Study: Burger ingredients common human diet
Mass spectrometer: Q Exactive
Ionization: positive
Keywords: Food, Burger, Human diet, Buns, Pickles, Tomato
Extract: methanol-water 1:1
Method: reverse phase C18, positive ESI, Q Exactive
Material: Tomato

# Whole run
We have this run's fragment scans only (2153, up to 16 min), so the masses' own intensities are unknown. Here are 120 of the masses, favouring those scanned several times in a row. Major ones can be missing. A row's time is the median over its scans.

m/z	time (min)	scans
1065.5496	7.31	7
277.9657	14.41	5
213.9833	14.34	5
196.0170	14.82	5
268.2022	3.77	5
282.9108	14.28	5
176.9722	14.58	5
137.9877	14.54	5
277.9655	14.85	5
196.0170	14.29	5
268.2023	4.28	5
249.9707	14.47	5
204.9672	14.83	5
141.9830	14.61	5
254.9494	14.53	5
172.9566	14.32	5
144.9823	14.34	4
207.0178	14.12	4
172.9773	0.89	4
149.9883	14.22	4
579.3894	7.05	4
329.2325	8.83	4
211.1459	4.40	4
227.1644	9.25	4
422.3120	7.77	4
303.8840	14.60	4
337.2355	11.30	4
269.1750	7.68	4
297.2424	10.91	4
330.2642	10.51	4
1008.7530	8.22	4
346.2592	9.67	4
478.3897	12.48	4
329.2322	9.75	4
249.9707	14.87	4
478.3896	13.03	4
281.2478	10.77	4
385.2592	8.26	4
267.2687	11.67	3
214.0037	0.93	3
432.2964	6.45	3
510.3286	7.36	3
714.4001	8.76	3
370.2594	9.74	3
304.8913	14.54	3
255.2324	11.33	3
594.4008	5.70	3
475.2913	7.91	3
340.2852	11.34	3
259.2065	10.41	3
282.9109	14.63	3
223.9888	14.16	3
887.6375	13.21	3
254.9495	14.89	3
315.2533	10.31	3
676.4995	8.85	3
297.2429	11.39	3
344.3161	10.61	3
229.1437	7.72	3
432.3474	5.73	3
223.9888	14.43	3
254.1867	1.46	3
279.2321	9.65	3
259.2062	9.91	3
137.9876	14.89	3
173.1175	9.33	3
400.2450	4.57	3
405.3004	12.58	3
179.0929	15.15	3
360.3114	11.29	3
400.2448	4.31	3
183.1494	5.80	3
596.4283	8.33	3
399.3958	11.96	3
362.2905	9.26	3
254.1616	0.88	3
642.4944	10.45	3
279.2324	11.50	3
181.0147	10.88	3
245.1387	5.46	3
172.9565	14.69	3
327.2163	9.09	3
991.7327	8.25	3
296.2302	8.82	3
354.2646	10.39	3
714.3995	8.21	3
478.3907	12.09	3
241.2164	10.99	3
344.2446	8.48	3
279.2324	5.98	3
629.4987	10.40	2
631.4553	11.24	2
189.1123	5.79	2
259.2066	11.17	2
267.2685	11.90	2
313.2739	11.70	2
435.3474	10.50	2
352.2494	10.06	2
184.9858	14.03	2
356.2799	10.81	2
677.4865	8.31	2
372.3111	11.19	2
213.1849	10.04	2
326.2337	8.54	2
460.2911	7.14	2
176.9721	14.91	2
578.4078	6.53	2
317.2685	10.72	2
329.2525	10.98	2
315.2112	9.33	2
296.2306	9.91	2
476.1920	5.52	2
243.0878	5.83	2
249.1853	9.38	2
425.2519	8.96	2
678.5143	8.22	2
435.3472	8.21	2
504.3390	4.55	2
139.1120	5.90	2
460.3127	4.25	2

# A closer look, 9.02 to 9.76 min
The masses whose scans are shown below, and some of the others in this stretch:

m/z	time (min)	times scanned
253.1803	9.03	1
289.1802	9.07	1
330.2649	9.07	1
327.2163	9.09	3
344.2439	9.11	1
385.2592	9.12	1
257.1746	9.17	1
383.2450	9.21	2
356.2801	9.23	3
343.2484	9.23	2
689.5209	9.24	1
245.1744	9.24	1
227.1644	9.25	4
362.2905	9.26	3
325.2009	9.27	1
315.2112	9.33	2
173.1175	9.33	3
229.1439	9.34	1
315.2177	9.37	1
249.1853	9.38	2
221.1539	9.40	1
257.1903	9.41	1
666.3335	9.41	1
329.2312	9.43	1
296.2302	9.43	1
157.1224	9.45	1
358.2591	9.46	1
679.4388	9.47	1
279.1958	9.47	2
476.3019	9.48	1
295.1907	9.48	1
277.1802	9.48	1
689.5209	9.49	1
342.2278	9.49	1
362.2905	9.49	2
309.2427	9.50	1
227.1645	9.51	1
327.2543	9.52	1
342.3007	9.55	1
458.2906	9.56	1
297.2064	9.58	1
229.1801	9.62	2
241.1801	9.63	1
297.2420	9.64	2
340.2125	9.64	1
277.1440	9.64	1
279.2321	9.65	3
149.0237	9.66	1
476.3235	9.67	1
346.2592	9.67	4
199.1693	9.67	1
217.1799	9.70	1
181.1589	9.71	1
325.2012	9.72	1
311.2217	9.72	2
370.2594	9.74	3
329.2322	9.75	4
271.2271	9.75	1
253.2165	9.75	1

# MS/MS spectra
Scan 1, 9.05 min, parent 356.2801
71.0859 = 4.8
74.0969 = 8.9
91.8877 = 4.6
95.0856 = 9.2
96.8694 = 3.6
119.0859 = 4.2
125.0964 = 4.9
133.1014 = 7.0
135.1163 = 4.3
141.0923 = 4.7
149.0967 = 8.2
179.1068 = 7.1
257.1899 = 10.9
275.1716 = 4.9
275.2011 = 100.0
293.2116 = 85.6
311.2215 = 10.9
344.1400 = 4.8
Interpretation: Ion formula probably C20H38NO4+. (p = 0.82).
Peak assignments:
- 311.2215 = C18H31O4+ loss of C2H7N
- 293.2116 = C18H29O3+
- 275.2011 = C18H27O2+
- 257.1899 = C18H25O+
- 179.1068 = C11H15O2+
- 149.0967 = C10H13O+
- 135.1163 = C10H15+
- 133.1014 = C10H13+
- 125.0964 = C8H13O+
- 119.0859 = C9H11+
- 95.0856 = C7H11+
- 74.0969 = C4H12N+
- 71.0859 = C5H11+

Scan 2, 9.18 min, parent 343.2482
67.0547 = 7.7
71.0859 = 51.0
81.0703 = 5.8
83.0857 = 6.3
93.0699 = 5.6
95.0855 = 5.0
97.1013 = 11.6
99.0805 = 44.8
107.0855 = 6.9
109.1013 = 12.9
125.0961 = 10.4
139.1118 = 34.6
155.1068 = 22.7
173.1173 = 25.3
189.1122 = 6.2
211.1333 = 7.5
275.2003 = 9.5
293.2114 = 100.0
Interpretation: Ion C19H35O5+, likely [M+H]+ of C19H34O5; structure open. (p = 0.94). Class: Fatty Acyls.
Peak assignments:
- 293.2114 = C18H29O3+
- 275.2003 = C18H27O2+
- 211.1333 = C12H19O3+
- 189.1122 = C9H17O4+
- 173.1173 = C9H17O3+
- 155.1068 = C9H15O2+
- 139.1118 = C9H15O+
- 125.0961 = C8H13O+
- 109.1013 = C8H13+
- 107.0855 = C8H11+
- 99.0805 = C6H11O+
- 97.1013 = C7H13+
- 95.0855 = C7H11+
- 93.0699 = C7H9+
- 83.0857 = C6H11+
- 81.0703 = C6H9+
- 71.0859 = C5H11+
- 67.0547 = C5H7+

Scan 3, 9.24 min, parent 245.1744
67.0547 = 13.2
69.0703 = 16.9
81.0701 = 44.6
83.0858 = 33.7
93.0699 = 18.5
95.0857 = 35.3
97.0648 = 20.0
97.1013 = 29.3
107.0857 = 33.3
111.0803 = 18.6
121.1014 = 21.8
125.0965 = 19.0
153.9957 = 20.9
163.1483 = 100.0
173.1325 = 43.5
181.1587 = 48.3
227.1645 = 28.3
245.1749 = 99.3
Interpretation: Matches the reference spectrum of Brassylic acid. Formula C13H24O4, ion [M+H]+, structure O=C(O)CCCCCCCCCCCC(=O)O. Chain isomers are possible.
Peak assignments:
- 245.1749 = precursor
- 227.1645 = C13H23O3+ loss of H2O
- 181.1587 = C12H21O+ loss of CH2O2 + H2O
- 173.1325 = C13H17+
- 163.1483 = C12H19+
- 125.0965 = C8H13O+
- 111.0803 = C7H11O+
- 107.0857 = C8H11+
- 97.1013 = C7H13+
- 97.0648 = C6H9O+
- 95.0857 = C7H11+
- 93.0699 = C7H9+
- 83.0858 = C6H11+
- 81.0701 = C6H9+
- 69.0703 = C5H9+
- 67.0547 = C5H7+

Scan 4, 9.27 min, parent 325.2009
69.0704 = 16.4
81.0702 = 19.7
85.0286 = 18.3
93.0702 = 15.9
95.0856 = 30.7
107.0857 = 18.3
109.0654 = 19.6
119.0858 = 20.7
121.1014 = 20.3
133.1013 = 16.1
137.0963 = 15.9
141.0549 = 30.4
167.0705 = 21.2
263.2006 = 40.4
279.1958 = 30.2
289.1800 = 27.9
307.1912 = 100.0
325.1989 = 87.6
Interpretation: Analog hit: FA 18:2;O3 | [M+H-2H2O]+ | delta +31.9898 | +O2. That gives C18H29O5+. The scaffold is a hypothesis.
Peak assignments:
- 325.1989 = precursor
- 307.1912 = C18H27O4+ loss of H2O
- 289.1800 = C18H25O3+ loss of 2 H2O
- 279.1958 = C17H27O3+ loss of CH2O2
- 167.0705 = C9H11O3+
- 141.0549 = C7H9O3+
- 137.0963 = C9H13O+
- 133.1013 = C10H13+
- 119.0858 = C9H11+
- 109.0654 = C7H9O+
- 107.0857 = C8H11+
- 95.0856 = C7H11+
- 93.0702 = C7H9+
- 81.0702 = C6H9+
- 69.0704 = C5H9+

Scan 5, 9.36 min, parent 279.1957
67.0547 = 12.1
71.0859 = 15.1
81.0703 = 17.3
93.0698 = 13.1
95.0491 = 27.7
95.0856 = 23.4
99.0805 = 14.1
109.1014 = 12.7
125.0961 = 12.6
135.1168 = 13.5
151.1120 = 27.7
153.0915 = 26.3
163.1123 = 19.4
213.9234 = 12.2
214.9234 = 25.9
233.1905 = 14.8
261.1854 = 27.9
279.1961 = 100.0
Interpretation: Ion formula C17H27O3+; adduct and structure open. (p = 0.99).
Peak assignments:
- 279.1961 = precursor
- 261.1854 = C17H25O2+ loss of H2O
- 233.1905 = C16H25O+ loss of CH2O2
- 163.1123 = C11H15O+
- 153.0915 = C9H13O2+
- 151.1120 = C10H15O+
- 135.1168 = C10H15+
- 125.0961 = C8H13O+
- 109.1014 = C8H13+
- 99.0805 = C6H11O+
- 95.0856 = C7H11+
- 95.0491 = C6H7O+
- 93.0698 = C7H9+
- 81.0703 = C6H9+
- 71.0859 = C5H11+
- 67.0547 = C5H7+

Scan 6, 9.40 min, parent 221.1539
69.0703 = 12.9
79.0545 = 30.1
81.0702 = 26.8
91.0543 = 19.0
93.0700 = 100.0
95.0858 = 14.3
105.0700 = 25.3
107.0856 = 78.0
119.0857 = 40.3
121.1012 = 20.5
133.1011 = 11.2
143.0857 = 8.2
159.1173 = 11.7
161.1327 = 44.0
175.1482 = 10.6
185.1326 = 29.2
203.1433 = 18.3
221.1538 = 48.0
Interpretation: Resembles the [M+H-H2O]+ spectrum of Walleminone (C=C1CC(O)C(O)C(C)C(=O)CC2C1CC2(C)C, m/z 235.1693); the precursor differs by -CH2. That gives C14H21O2+. The scaffold is a hypothesis.
Peak assignments:
- 221.1538 = precursor
- 203.1433 = C14H19O+ loss of H2O
- 185.1326 = C14H17+ loss of 2 H2O
- 175.1482 = C13H19+ loss of CH2O2
- 161.1327 = C12H17+ loss of C2H4O2
- 159.1173 = C12H15+ loss of C2H6O2
- 143.0857 = C11H11+
- 133.1011 = C10H13+ loss of C4H8O2
- 119.0857 = C9H11+
- 107.0856 = C8H11+
- 105.0700 = C8H9+
- 95.0858 = C7H11+
- 93.0700 = C7H9+
- 91.0543 = C7H7+
- 81.0702 = C6H9+
- 79.0545 = C6H7+
- 69.0703 = C5H9+

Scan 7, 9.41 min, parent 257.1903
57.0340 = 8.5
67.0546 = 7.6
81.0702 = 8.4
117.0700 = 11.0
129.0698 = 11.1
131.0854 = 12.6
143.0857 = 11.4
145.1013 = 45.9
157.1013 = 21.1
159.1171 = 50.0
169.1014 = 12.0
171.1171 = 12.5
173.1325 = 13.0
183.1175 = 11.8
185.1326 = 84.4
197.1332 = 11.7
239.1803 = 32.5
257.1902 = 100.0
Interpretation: Ion formula C18H25O+; adduct and structure open. (p = 1.00).
Peak assignments:
- 257.1902 = precursor
- 239.1803 = C18H23+ loss of H2O
- 197.1332 = C15H17+ loss of C3H8O
- 185.1326 = C14H17+ loss of C4H8O
- 183.1175 = C14H15+ loss of C4H10O
- 173.1325 = C13H17+ loss of C5H8O
- 171.1171 = C13H15+ loss of C5H10O
- 169.1014 = C13H13+ loss of C5H12O
- 159.1171 = C12H15+ loss of C6H10O
- 157.1013 = C12H13+
- 145.1013 = C11H13+
- 143.0857 = C11H11+
- 131.0854 = C10H11+
- 129.0698 = C10H9+
- 117.0700 = C9H9+
- 81.0702 = C6H9+
- 67.0546 = C5H7+
- 57.0340 = C3H5O+

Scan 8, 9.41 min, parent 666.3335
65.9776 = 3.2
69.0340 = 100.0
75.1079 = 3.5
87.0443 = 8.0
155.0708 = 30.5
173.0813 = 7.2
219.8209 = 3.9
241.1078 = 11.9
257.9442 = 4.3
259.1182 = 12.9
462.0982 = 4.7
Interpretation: Ion C30H52NO15+, likely [M+NH4]+ of C30H48O15; structure open. (p = 0.94). Class: Carboxylic acids and derivatives.
Structure candidates for C30H48O15 [M+NH4]+, most likely first:
- CCOC(=O)CC(C)OC(=O)CC(C)OC(=O)CC(C)OC(=O)CC(C)OC(=O)CC(C)OC(=O)CC(C)OC(=O)CC(C)O (in silico) (0.17)
- other (0.83)
Peak assignments:
- 259.1182 = C12H19O6+
- 241.1078 = C12H17O5+
- 173.0813 = C8H13O4+
- 155.0708 = C8H11O3+
- 87.0443 = C4H7O2+
- 69.0340 = C4H5O+

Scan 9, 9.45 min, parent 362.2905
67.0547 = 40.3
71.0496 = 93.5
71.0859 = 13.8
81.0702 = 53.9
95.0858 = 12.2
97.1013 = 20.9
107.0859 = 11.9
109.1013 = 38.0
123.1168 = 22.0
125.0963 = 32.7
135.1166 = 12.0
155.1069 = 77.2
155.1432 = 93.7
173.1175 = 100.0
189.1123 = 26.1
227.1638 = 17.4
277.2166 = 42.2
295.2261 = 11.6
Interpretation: Tentatively the lipid FA 19:1;O3 (C19H36O5, [M+NH4]+). (p = 0.65).
Peak assignments:
- 277.2166 = C18H29O2+
- 189.1123 = C9H17O4+
- 173.1175 = C9H17O3+
- 155.1432 = C10H19O+
- 155.1069 = C9H15O2+
- 135.1166 = C10H15+
- 125.0963 = C8H13O+
- 123.1168 = C9H15+
- 109.1013 = C8H13+
- 107.0859 = C8H11+
- 97.1013 = C7H13+
- 95.0858 = C7H11+
- 81.0702 = C6H9+
- 71.0859 = C5H11+
- 71.0496 = C4H7O+
- 67.0547 = C5H7+

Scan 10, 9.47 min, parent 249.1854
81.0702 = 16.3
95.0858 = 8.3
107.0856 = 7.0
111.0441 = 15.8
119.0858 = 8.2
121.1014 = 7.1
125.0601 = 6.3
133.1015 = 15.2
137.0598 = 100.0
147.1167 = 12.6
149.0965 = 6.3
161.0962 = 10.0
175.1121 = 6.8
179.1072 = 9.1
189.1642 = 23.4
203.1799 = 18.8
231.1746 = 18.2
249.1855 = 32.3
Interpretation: Ion formula C16H25O2+; adduct and structure open. (p = 0.99).
Peak assignments:
- 249.1855 = precursor
- 231.1746 = C16H23O+ loss of H2O
- 203.1799 = C15H23+ loss of CH2O2
- 189.1642 = C14H21+ loss of C2H4O2
- 179.1072 = C11H15O2+ loss of C5H10
- 175.1121 = C12H15O+ loss of C4H10O
- 161.0962 = C11H13O+ loss of C5H12O
- 149.0965 = C10H13O+
- 147.1167 = C11H15+
- 137.0598 = C8H9O2+
- 133.1015 = C10H13+
- 125.0601 = C7H9O2+
- 119.0858 = C9H11+
- 111.0441 = C6H7O2+
- 107.0856 = C8H11+
- 95.0858 = C7H11+
- 81.0702 = C6H9+

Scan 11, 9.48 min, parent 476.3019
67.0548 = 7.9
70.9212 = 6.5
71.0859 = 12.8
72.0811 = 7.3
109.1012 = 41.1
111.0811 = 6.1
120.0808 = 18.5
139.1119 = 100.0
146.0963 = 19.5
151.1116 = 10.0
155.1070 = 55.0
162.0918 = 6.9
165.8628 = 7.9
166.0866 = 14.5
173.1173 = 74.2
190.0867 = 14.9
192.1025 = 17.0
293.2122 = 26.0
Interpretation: Ion formula probably C27H42NO6+. Another ion of the same compound would help confirm this. (p = 0.58).
Peak assignments:
- 293.2122 = C18H29O3+
- 192.1025 = C11H14NO2+
- 190.0867 = C11H12NO2+
- 173.1173 = C9H17O3+
- 166.0866 = C9H12NO2+
- 162.0918 = C10H12NO+
- 155.1070 = C9H15O2+
- 151.1116 = C10H15O+
- 146.0963 = C10H12N+
- 139.1119 = C9H15O+
- 120.0808 = C8H10N+
- 111.0811 = C7H11O+
- 109.1012 = C8H13+
- 72.0811 = C4H10N+
- 71.0859 = C5H11+
- 67.0548 = C5H7+

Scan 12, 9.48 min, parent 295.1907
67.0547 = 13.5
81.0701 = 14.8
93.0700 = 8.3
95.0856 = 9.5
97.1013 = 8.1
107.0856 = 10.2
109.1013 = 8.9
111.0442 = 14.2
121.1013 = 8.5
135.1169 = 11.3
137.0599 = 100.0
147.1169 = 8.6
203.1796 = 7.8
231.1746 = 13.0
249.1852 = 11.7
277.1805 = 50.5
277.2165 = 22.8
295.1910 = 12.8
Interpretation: Ion formula C17H27O4+; adduct and structure open. (p = 0.99).
Peak assignments:
- 295.1910 = precursor
- 277.1805 = C17H25O3+ loss of H2O
- 249.1852 = C16H25O2+ loss of CH2O2
- 231.1746 = C16H23O+ loss of CH2O2 + H2O
- 203.1796 = C15H23+ loss of C2H4O4
- 147.1169 = C11H15+
- 137.0599 = C8H9O2+
- 135.1169 = C10H15+
- 111.0442 = C6H7O2+
- 109.1013 = C8H13+
- 107.0856 = C8H11+
- 97.1013 = C7H13+
- 95.0856 = C7H11+
- 93.0700 = C7H9+
- 81.0701 = C6H9+
- 67.0547 = C5H7+

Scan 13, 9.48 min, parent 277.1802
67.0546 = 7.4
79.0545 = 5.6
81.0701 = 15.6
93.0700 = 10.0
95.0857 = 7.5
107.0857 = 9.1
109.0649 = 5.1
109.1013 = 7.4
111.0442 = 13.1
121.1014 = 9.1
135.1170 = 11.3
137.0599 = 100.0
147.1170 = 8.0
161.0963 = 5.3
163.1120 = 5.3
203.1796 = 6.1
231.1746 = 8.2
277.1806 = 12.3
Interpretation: Ion formula C17H25O3+; adduct and structure open. (p = 1.00).
Peak assignments:
- 277.1806 = precursor
- 231.1746 = C16H23O+ loss of CH2O2
- 203.1796 = C15H23+ loss of C2H2O3
- 163.1120 = C11H15O+
- 161.0963 = C11H13O+
- 147.1170 = C11H15+
- 137.0599 = C8H9O2+
- 135.1170 = C10H15+
- 111.0442 = C6H7O2+
- 109.1013 = C8H13+
- 109.0649 = C7H9O+
- 107.0857 = C8H11+
- 95.0857 = C7H11+
- 93.0700 = C7H9+
- 81.0701 = C6H9+
- 79.0545 = C6H7+
- 67.0546 = C5H7+

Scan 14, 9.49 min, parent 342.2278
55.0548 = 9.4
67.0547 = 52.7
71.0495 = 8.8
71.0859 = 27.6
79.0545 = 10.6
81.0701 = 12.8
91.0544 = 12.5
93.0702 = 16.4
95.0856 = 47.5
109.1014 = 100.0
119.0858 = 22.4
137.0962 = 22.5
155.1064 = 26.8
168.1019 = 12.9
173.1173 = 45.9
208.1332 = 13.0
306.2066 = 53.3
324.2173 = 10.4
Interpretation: Ion C18H32NO5+, likely [M+H]+ of C18H31NO5; structure open. (p = 0.90). Class: Fatty Acyls.
Peak assignments:
- 324.2173 = C18H30NO4+ loss of H2O
- 306.2066 = C18H28NO3+ loss of 2 H2O
- 208.1332 = C12H18NO2+
- 173.1173 = C9H17O3+
- 168.1019 = C9H14NO2+
- 155.1064 = C9H15O2+
- 137.0962 = C9H13O+
- 119.0858 = C9H11+
- 109.1014 = C8H13+
- 95.0856 = C7H11+
- 93.0702 = C7H9+
- 91.0544 = C7H7+
- 81.0701 = C6H9+
- 79.0545 = C6H7+
- 71.0859 = C5H11+
- 71.0495 = C4H7O+
- 67.0547 = C5H7+
- 55.0548 = C4H7+

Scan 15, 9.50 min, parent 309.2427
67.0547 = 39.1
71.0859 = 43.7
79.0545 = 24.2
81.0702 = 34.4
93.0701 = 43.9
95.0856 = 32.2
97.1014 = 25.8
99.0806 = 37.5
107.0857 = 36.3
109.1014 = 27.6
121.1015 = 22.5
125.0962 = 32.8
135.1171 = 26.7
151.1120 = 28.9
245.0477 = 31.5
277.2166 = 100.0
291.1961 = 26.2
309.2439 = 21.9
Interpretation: Appears at about the same time as scan 9, and together they fit one molecule, C19H36O5, as [M+NH4]+ there and [M+H-2H2O]+ here. The ion is then C19H33O3+.
Peak assignments:
- 309.2439 = precursor
- 277.2166 = C18H29O2+ loss of CH4O
- 151.1120 = C10H15O+
- 135.1171 = C10H15+
- 125.0962 = C8H13O+
- 109.1014 = C8H13+
- 107.0857 = C8H11+
- 99.0806 = C6H11O+
- 97.1014 = C7H13+
- 95.0856 = C7H11+
- 93.0701 = C7H9+
- 81.0702 = C6H9+
- 79.0545 = C6H7+
- 71.0859 = C5H11+
- 67.0547 = C5H7+

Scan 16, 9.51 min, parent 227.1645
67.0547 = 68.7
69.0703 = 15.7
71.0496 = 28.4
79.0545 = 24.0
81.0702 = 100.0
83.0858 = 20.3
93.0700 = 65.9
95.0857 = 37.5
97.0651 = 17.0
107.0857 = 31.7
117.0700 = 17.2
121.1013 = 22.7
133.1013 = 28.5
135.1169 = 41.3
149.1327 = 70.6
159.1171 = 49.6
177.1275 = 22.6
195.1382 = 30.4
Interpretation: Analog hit: Dodecanedioic acid | O=C(O)CCCCCCCCCCC(=O)O | [M+H-H2O]+ | delta +14.0157 | +CH2. That gives C13H23O3+. The formula is firmer than the structure.
Peak assignments:
- 159.1171 = C12H15+
- 149.1327 = C11H17+ loss of C2H6O3
- 135.1169 = C10H15+ loss of C3H8O3
- 133.1013 = C10H13+
- 117.0700 = C9H9+
- 107.0857 = C8H11+
- 97.0651 = C6H9O+
- 95.0857 = C7H11+
- 93.0700 = C7H9+
- 83.0858 = C6H11+
- 81.0702 = C6H9+
- 79.0545 = C6H7+
- 71.0496 = C4H7O+
- 69.0703 = C5H9+
- 67.0547 = C5H7+

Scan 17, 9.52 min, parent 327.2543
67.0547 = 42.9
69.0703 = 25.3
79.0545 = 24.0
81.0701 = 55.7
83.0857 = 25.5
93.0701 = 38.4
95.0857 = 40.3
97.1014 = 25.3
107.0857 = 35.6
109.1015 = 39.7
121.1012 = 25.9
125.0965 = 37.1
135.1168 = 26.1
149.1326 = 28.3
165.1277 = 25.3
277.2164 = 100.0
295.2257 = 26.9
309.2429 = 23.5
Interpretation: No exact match. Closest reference: FA 18:1;O methyl ester ([M+H-H2O]+ 295.2632), shifted by +31.9898 (+O2). Ion formula C19H35O4+. The formula is firmer than the structure.
Peak assignments:
- 277.2164 = C18H29O2+
- 165.1277 = C11H17O+
- 149.1326 = C11H17+
- 135.1168 = C10H15+
- 125.0965 = C8H13O+
- 109.1015 = C8H13+
- 107.0857 = C8H11+
- 97.1014 = C7H13+
- 95.0857 = C7H11+
- 93.0701 = C7H9+
- 83.0857 = C6H11+
- 81.0701 = C6H9+
- 79.0545 = C6H7+
- 69.0703 = C5H9+
- 67.0547 = C5H7+

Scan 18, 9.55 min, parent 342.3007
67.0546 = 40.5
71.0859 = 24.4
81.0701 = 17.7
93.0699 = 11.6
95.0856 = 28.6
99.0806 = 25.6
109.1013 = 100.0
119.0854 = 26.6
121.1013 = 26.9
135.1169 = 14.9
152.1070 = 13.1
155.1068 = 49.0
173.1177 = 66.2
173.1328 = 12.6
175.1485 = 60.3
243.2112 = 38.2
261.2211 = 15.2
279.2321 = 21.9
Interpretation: Ion formula probably C20H40NO3+. (p = 0.54).
Peak assignments:
- 279.2321 = C18H31O2+
- 261.2211 = C18H29O+
- 243.2112 = C18H27+
- 175.1485 = C13H19+
- 173.1328 = C13H17+
- 173.1177 = C9H17O3+
- 155.1068 = C9H15O2+
- 152.1070 = C9H14NO+
- 135.1169 = C10H15+
- 119.0854 = C9H11+
- 109.1013 = C8H13+
- 99.0806 = C6H11O+
- 95.0856 = C7H11+
- 93.0699 = C7H9+
- 81.0701 = C6H9+
- 71.0859 = C5H11+
- 67.0546 = C5H7+

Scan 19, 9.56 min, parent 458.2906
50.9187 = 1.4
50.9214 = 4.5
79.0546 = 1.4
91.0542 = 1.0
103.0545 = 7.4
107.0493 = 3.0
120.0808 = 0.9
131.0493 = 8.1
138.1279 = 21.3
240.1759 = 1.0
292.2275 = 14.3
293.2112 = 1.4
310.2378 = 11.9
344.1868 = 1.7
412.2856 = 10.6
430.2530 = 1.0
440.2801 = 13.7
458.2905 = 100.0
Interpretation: Ion formula C27H40NO5+; adduct and structure open. (p = 0.99).
Peak assignments:
- 458.2905 = precursor
- 440.2801 = C27H38NO4+ loss of H2O
- 412.2856 = C26H38NO3+ loss of CH2O2
- 344.1868 = C20H26NO4+
- 310.2378 = C18H32NO3+
- 293.2112 = C18H29O3+
- 292.2275 = C18H30NO2+
- 240.1759 = C17H22N+
- 138.1279 = C9H16N+
- 131.0493 = C9H7O+
- 120.0808 = C8H10N+
- 107.0493 = C7H7O+
- 103.0545 = C8H7+
- 91.0542 = C7H7+
- 79.0546 = C6H7+

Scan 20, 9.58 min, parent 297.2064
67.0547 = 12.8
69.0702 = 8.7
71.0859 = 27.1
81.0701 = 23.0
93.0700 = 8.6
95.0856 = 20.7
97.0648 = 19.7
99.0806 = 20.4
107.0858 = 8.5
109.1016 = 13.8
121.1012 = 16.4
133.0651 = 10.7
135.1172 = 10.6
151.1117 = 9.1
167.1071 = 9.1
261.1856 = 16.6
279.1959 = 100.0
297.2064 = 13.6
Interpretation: Ion formula C17H29O4+; adduct and structure open. (p = 0.98).
Peak assignments:
- 297.2064 = precursor
- 279.1959 = C17H27O3+ loss of H2O
- 261.1856 = C17H25O2+ loss of 2 H2O
- 167.1071 = C10H15O2+
- 151.1117 = C10H15O+
- 135.1172 = C10H15+
- 133.0651 = C9H9O+
- 109.1016 = C8H13+
- 107.0858 = C8H11+
- 99.0806 = C6H11O+
- 97.0648 = C6H9O+
- 95.0856 = C7H11+
- 93.0700 = C7H9+
- 81.0701 = C6H9+
- 71.0859 = C5H11+
- 69.0702 = C5H9+
- 67.0547 = C5H7+

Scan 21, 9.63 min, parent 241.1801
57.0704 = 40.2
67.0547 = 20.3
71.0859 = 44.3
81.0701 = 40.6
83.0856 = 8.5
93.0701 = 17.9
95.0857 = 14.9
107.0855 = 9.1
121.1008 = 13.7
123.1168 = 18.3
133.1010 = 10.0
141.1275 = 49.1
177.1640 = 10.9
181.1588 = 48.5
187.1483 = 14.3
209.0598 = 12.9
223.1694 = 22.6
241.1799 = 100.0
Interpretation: Ion formula C14H25O3+; adduct and structure open. (p = 1.00).
Structure candidates for C14H26O4 [M+H-H2O]+, most likely first:
- CCCCCCCCC(=O)CCC(O)CC(=O)O (in silico) (0.09)
- 6-hydroxy-4-oxotetradecanoic acid, CCCCCCCCC(O)CC(=O)CCC(=O)O (0.04)
- other (0.87)
Peak assignments:
- 241.1799 = precursor
- 223.1694 = C14H23O2+ loss of H2O
- 187.1483 = C14H19+ loss of 3 H2O
- 181.1588 = C12H21O+ loss of C2H4O2
- 177.1640 = C13H21+ loss of CH2O2 + H2O
- 141.1275 = C9H17O+
- 123.1168 = C9H15+
- 107.0855 = C8H11+
- 95.0857 = C7H11+
- 93.0701 = C7H9+
- 83.0856 = C6H11+
- 81.0701 = C6H9+
- 71.0859 = C5H11+
- 67.0547 = C5H7+
- 57.0704 = C4H9+

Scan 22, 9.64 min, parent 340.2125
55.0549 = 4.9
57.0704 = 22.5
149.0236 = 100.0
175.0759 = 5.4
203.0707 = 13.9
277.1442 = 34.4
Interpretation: Ion C18H30NO5+, likely [M+NH4]+ of C18H26O5; structure open. (p = 0.96).
Peak assignments:
- 277.1442 = C16H21O4+
- 175.0759 = C11H11O2+
- 149.0236 = C8H5O3+
- 57.0704 = C4H9+
- 55.0549 = C4H7+

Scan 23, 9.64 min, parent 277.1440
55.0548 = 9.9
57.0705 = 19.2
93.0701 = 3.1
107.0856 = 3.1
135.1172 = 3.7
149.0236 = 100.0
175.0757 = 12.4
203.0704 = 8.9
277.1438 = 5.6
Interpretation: Ion formula C16H21O4+; adduct and structure open. (p = 1.00).
Peak assignments:
- 277.1438 = precursor
- 203.0704 = C12H11O3+ loss of C4H10O
- 175.0757 = C11H11O2+
- 149.0236 = C8H5O3+
- 57.0705 = C4H9+
- 55.0548 = C4H7+

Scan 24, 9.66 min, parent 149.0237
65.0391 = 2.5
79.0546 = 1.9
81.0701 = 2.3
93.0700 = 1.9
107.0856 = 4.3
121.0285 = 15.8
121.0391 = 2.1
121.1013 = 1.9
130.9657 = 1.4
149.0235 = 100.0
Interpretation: Ion formula C8H5O3+; adduct and structure open. (p = 1.00).
Peak assignments:
- 149.0235 = precursor
- 121.0285 = C7H5O2+ loss of CO
- 65.0391 = C5H5+ loss of C3O3

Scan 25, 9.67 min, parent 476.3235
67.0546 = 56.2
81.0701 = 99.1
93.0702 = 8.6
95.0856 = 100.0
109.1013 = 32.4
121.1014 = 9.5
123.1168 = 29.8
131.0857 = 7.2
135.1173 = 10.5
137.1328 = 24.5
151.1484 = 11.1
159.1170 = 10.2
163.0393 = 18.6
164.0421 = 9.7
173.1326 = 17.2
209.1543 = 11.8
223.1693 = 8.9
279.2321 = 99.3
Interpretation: Ion C24H46NO8+, likely [M+NH4]+ of C24H42O8; structure open. (p = 0.91).
Peak assignments:
- 279.2321 = C18H31O2+
- 223.1693 = C14H23O2+
- 209.1543 = C13H21O2+
- 173.1326 = C13H17+
- 163.0393 = C9H7O3+
- 159.1170 = C12H15+
- 151.1484 = C11H19+
- 137.1328 = C10H17+
- 135.1173 = C10H15+
- 131.0857 = C10H11+
- 123.1168 = C9H15+
- 109.1013 = C8H13+
- 95.0856 = C7H11+
- 93.0702 = C7H9+
- 81.0701 = C6H9+
- 67.0546 = C5H7+

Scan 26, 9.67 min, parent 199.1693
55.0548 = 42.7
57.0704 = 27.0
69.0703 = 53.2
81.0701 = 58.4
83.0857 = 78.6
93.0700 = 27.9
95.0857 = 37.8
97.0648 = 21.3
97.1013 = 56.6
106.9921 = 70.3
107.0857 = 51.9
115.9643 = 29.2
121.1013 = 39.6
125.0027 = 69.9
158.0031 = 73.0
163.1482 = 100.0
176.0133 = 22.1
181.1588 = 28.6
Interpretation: Ion formula C12H23O2+; adduct and structure open. (p = 1.00).
Peak assignments:
- 181.1588 = C12H21O+ loss of H2O
- 163.1482 = C12H19+ loss of 2 H2O
- 107.0857 = C8H11+
- 97.1013 = C7H13+
- 97.0648 = C6H9O+
- 95.0857 = C7H11+
- 93.0700 = C7H9+
- 83.0857 = C6H11+
- 81.0701 = C6H9+
- 69.0703 = C5H9+
- 57.0704 = C4H9+
- 55.0548 = C4H7+

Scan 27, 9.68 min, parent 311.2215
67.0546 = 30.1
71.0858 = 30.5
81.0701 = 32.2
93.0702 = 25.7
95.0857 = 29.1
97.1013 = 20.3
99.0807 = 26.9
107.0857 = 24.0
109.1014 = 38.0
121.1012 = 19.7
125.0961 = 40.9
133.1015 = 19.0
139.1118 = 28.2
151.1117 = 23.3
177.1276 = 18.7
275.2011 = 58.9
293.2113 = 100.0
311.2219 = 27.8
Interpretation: Ion formula C18H31O4+; adduct and structure open. (p = 1.00).
Peak assignments:
- 311.2219 = precursor
- 293.2113 = C18H29O3+ loss of H2O
- 275.2011 = C18H27O2+ loss of 2 H2O
- 177.1276 = C12H17O+
- 151.1117 = C10H15O+
- 139.1118 = C9H15O+
- 133.1015 = C10H13+
- 125.0961 = C8H13O+
- 109.1014 = C8H13+
- 107.0857 = C8H11+
- 99.0807 = C6H11O+
- 97.1013 = C7H13+
- 95.0857 = C7H11+
- 93.0702 = C7H9+
- 81.0701 = C6H9+
- 71.0858 = C5H11+
- 67.0546 = C5H7+

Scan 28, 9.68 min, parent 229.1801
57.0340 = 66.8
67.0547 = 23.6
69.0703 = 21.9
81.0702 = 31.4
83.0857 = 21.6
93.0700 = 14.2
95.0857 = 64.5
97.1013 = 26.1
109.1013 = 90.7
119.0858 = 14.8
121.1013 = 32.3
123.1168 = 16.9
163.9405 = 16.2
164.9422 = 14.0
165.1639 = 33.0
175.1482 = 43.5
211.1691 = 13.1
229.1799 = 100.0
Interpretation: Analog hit: FA 18:2;O | [M+H]+ | delta -68.0626 | -C5H8. Ion C13H25O3+, neutral C13H24O3. The scaffold is a hypothesis.
Peak assignments:
- 229.1799 = precursor
- 211.1691 = C13H23O2+ loss of H2O
- 175.1482 = C13H19+ loss of 3 H2O
- 123.1168 = C9H15+
- 119.0858 = C9H11+
- 109.1013 = C8H13+
- 97.1013 = C7H13+
- 95.0857 = C7H11+
- 93.0700 = C7H9+
- 83.0857 = C6H11+
- 81.0702 = C6H9+
- 69.0703 = C5H9+
- 67.0547 = C5H7+
- 57.0340 = C3H5O+

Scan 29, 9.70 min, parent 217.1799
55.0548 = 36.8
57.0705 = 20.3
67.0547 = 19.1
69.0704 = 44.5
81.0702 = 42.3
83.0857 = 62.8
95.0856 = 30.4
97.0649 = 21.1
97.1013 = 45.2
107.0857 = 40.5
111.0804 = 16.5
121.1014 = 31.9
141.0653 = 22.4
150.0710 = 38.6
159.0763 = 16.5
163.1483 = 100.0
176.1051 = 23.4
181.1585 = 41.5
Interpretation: Ion C12H25O3+, likely [M+H]+ of C12H24O3; structure open. (p = 0.97).
Peak assignments:
- 181.1585 = C12H21O+ loss of 2 H2O
- 163.1483 = C12H19+ loss of 3 H2O
- 111.0804 = C7H11O+
- 107.0857 = C8H11+
- 97.1013 = C7H13+
- 97.0649 = C6H9O+
- 95.0856 = C7H11+
- 83.0857 = C6H11+
- 81.0702 = C6H9+
- 69.0704 = C5H9+
- 67.0547 = C5H7+
- 57.0705 = C4H9+
- 55.0548 = C4H7+

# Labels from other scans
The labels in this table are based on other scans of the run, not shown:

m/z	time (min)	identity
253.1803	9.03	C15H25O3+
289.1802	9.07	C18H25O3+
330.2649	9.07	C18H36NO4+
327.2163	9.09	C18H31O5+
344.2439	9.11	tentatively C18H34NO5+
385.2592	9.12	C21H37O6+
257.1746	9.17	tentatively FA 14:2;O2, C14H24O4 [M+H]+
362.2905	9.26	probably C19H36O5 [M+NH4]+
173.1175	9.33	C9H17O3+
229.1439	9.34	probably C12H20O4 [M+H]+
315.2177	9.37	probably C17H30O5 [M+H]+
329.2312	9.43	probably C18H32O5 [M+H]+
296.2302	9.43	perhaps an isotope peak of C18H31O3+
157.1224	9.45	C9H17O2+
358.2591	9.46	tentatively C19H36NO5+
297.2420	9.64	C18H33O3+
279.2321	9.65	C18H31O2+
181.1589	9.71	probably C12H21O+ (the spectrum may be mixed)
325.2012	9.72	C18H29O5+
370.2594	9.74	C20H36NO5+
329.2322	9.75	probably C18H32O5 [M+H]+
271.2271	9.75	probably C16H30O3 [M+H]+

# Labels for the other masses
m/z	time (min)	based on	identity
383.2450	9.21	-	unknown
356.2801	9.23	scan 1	tentatively C20H38NO4+
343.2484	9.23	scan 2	probably C19H34O5 [M+H]+
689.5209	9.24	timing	probably [2M+H]+ of the molecule that gives 362.2905 (C19H36O5)
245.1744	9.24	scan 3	putatively Brassylic acid or an isomer, C13H24O4 [M+H]+, usually a lab contaminant
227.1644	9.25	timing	probably [M+H-H2O]+ of the molecule that gives 245.1744 (putatively Brassylic acid or an isomer), usually a lab contaminant
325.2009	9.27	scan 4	C18H29O5+
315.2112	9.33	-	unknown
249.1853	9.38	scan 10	C16H25O2+
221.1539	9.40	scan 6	C14H21O2+
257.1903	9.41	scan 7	C18H25O+
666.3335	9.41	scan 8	probably C30H48O15 [M+NH4]+
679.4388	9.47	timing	probably [2M+Na]+ of the molecule that gives 329.2312 (C18H32O5)
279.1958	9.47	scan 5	C17H27O3+
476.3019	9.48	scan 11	tentatively C27H42NO6+
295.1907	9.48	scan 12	C17H27O4+
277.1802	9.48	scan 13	C17H25O3+
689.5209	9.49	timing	probably [2M+H]+ of the molecule that gives 362.2905 (tentatively FA 19:1;O3)
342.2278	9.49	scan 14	probably C18H31NO5 [M+H]+
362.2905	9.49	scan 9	tentatively FA 19:1;O3, C19H36O5 [M+NH4]+
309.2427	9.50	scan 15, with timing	probably [M+H-2H2O]+ of the molecule that gives 362.2905 (tentatively FA 19:1;O3)
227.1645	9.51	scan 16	C13H23O3+
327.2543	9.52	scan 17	C19H35O4+
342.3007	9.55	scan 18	tentatively C20H40NO3+
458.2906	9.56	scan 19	C27H40NO5+
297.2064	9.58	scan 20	C17H29O4+
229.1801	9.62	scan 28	probably C13H24O3 [M+H]+
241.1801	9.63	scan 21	C14H25O3+
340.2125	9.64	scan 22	probably C18H26O5 [M+NH4]+
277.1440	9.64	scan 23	C16H21O4+
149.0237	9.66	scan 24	C8H5O3+
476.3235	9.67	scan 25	probably C24H42O8 [M+NH4]+
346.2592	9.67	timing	probably [M+NH4]+ of the molecule that gives 329.2322 (C18H32O5)
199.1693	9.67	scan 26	C12H23O2+
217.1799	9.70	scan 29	probably C12H24O3 [M+H]+
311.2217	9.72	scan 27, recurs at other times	C18H31O4+ (perhaps background, or a peak's tail)
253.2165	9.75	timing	probably [M+H-H2O]+ of the molecule that gives 271.2271 (C16H30O3)

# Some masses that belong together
- At 9.24 min, 2 masses probably come from one molecule, putatively Brassylic acid or an isomer (C13H24O4), usually a lab contaminant: 245.1744 [M+H]+ and 227.1644 [M+H-H2O]+.
- At 9.26 min, 2 masses probably come from one molecule, C19H36O5: 362.2905 [M+NH4]+ and 689.5209 [2M+H]+.
- At 9.43 min, 2 masses probably come from one molecule, C18H32O5: 329.2312 [M+H]+ and 679.4388 [2M+Na]+.
- At 9.49 min, 3 masses probably come from one molecule, tentatively FA 19:1;O3 (C19H36O5): 362.2905 [M+NH4]+, 309.2427 [M+H-2H2O]+ and 689.5209 [2M+H]+.
- At 9.75 min, 2 masses probably come from one molecule, C18H32O5: 329.2322 [M+H]+ and 346.2592 [M+NH4]+.
- At 9.75 min, 2 masses probably come from one molecule, C16H30O3: 271.2271 [M+H]+ and 253.2165 [M+H-H2O]+.